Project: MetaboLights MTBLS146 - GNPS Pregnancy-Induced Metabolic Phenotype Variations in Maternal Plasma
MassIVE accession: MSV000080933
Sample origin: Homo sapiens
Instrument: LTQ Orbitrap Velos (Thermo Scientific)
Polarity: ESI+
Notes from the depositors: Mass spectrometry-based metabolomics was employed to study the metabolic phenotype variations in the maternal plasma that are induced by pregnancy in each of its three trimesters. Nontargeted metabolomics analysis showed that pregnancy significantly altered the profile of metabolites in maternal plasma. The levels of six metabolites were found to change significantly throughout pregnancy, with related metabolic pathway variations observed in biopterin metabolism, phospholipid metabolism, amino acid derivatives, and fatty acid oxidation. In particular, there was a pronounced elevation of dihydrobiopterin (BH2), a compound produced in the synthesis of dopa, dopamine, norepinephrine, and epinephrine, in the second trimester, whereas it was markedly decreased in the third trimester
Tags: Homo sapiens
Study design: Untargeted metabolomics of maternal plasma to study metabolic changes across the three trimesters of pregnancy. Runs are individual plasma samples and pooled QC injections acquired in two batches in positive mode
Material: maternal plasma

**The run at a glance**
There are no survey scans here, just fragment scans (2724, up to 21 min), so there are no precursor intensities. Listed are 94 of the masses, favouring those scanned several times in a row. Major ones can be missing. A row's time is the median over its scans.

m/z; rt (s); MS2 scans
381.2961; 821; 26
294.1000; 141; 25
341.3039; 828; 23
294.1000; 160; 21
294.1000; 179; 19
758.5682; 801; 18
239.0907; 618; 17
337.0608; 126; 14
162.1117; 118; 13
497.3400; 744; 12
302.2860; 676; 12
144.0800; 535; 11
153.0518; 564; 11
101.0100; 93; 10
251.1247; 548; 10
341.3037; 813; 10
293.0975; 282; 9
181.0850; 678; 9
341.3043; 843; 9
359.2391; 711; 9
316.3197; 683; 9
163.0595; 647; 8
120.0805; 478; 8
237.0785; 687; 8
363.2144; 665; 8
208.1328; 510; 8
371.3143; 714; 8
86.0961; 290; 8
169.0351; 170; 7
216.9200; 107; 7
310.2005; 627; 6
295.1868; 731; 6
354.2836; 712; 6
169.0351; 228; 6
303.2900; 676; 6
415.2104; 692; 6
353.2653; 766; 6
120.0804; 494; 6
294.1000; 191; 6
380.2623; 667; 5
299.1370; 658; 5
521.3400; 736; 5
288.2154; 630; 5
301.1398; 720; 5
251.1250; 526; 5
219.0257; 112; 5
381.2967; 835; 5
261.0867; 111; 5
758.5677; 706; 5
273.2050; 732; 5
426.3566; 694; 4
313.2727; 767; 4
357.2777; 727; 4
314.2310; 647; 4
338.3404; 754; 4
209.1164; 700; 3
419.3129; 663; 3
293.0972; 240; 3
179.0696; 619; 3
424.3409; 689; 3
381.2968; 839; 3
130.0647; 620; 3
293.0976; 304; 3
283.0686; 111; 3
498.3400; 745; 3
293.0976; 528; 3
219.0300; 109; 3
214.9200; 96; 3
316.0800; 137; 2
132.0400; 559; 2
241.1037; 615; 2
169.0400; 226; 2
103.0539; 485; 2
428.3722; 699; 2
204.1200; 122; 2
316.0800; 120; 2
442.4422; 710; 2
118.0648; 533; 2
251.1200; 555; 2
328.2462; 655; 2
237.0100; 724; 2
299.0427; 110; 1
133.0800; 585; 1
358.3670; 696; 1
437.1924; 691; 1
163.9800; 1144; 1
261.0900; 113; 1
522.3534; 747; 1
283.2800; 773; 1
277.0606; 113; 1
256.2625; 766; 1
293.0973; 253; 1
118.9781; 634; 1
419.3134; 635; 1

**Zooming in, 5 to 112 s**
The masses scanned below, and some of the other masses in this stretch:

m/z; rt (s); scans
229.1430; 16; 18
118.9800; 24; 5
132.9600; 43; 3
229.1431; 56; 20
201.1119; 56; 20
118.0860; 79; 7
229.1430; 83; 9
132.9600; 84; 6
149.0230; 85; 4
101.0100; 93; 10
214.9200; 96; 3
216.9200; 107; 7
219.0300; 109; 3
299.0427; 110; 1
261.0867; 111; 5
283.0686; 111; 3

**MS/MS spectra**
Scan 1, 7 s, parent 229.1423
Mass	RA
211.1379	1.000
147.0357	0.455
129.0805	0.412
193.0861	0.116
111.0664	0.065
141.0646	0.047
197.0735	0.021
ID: Ion formula probably C12H21O4+. A better scan would help confirm this. Much of the strong signal is not assigned to this ion.

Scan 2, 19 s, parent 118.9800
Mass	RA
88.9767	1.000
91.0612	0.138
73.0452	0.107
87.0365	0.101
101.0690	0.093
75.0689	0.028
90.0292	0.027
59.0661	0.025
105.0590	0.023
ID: Reads as inorganic or metal-containing ion. A better scan would help confirm this. Estimated probability 0.78.

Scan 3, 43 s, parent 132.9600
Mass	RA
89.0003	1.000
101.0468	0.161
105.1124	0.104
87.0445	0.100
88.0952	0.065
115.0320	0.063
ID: Reads as inorganic or metal-containing ion. A better scan would help confirm this. Estimated probability 0.78.

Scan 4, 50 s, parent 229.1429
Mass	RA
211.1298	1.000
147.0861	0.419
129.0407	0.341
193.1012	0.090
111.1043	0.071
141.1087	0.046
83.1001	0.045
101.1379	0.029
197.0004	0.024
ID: Ion formula probably C12H21O4+. A better scan would help confirm this.

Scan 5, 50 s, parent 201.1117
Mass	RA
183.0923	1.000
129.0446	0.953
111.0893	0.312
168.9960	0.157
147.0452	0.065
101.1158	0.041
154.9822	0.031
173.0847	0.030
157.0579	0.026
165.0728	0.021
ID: Ion formula probably C10H17O4+. A better scan would help confirm this. Much of the strong signal is not assigned to this ion.

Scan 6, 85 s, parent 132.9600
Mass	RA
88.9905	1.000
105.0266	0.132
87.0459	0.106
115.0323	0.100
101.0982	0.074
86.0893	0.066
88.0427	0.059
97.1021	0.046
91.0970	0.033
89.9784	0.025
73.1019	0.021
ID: Reads as inorganic or metal-containing ion. A better scan would help confirm this. Estimated probability 0.78.

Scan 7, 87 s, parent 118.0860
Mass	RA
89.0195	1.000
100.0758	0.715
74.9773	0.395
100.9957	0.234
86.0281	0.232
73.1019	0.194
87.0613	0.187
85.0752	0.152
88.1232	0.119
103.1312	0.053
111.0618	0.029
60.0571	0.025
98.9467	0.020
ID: Ion formula probably C5H12NO2+. Much of the strong signal is not assigned to this ion.

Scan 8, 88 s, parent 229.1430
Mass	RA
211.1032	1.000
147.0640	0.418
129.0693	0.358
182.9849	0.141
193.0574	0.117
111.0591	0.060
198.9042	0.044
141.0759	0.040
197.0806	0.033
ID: Ion formula probably C12H21O4+. A better scan would help confirm this. Much of the strong signal is not assigned to this ion.

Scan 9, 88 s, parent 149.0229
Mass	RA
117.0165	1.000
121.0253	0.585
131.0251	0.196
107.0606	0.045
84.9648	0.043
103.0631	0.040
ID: Ion formula probably C8H5O3+. A better scan would help confirm this. Much of the strong signal is not assigned to this ion.

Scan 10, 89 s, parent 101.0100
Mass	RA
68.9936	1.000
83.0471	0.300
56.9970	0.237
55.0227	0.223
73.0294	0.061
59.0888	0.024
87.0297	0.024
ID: Reads as inorganic or metal-containing ion. A better scan would help confirm this. Estimated probability 0.78.

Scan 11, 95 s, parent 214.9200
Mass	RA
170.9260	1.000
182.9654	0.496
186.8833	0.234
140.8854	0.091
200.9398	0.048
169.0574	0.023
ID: Reads as inorganic or metal-containing ion. Estimated probability 0.80.

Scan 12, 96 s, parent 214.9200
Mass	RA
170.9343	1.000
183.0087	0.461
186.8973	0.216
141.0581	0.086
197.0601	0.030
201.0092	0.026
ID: Reads as inorganic or metal-containing ion. A better scan would help confirm this. Estimated probability 0.78.

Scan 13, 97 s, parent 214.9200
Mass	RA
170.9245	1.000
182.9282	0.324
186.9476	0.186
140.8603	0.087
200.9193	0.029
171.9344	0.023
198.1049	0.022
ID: Reads as inorganic or metal-containing ion. Estimated probability 0.80.

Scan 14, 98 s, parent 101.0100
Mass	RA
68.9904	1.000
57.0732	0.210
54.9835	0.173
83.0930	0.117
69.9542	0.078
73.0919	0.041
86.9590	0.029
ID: Reads as inorganic or metal-containing ion. A better scan would help confirm this. Estimated probability 0.78.

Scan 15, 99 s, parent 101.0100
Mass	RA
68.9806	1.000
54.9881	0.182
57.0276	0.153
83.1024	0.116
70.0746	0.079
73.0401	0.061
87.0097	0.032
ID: Reads as inorganic or metal-containing ion. A better scan would help confirm this. Estimated probability 0.78.

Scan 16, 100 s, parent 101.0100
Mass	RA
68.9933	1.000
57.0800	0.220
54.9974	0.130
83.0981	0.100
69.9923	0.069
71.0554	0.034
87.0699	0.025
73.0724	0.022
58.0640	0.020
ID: Reads as inorganic or metal-containing ion. A better scan would help confirm this. Estimated probability 0.78.

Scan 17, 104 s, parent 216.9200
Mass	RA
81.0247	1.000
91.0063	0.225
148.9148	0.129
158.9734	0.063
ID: Reads as inorganic or metal-containing ion. A better scan would help confirm this. Estimated probability 0.78.

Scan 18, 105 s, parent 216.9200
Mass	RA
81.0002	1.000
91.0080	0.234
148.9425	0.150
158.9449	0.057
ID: Reads as inorganic or metal-containing ion. A better scan would help confirm this. Estimated probability 0.78.

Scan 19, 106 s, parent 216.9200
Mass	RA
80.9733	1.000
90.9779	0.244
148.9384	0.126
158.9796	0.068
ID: Reads as inorganic or metal-containing ion. Estimated probability 0.65.

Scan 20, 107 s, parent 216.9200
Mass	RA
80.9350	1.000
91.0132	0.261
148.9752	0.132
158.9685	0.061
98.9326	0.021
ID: Reads as inorganic or metal-containing ion. A better scan would help confirm this. Estimated probability 0.78.

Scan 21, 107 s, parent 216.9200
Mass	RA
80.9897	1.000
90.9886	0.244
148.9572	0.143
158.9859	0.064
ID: Reads as inorganic or metal-containing ion. Estimated probability 0.80.

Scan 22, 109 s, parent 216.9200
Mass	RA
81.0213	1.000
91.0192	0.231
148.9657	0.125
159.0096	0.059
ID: Reads as inorganic or metal-containing ion. A better scan would help confirm this. Estimated probability 0.78.

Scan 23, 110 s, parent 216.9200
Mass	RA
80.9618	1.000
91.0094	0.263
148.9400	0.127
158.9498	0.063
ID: Reads as inorganic or metal-containing ion. Estimated probability 0.80.

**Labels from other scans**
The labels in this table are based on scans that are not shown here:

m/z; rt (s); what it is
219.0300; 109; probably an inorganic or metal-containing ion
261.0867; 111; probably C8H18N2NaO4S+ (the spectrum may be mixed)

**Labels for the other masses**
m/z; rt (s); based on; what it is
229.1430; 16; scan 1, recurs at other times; tentatively C12H21O4+ (the spectrum may be mixed) (perhaps background, or a peak's tail)
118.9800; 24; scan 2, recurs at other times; probably an inorganic or metal-containing ion (perhaps background, or a peak's tail)
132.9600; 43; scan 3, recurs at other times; probably an inorganic or metal-containing ion (perhaps background, or a peak's tail)
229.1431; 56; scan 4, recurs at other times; tentatively C12H21O4+ (perhaps background, or a peak's tail)
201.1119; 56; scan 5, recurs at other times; tentatively C10H17O4+ (the spectrum may be mixed) (perhaps background, or a peak's tail)
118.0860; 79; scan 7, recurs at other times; tentatively C5H12NO2+ (the spectrum may be mixed) (perhaps background, or a peak's tail)
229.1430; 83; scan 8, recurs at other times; tentatively C12H21O4+ (the spectrum may be mixed) (perhaps background, or a peak's tail)
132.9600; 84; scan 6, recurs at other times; probably an inorganic or metal-containing ion (perhaps background, or a peak's tail)
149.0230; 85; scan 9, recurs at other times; tentatively C8H5O3+ (the spectrum may be mixed) (perhaps background, or a peak's tail)
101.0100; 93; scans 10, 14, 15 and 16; probably an inorganic or metal-containing ion
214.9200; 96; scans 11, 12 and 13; probably an inorganic or metal-containing ion
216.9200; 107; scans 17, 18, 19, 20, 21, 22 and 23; probably an inorganic or metal-containing ion
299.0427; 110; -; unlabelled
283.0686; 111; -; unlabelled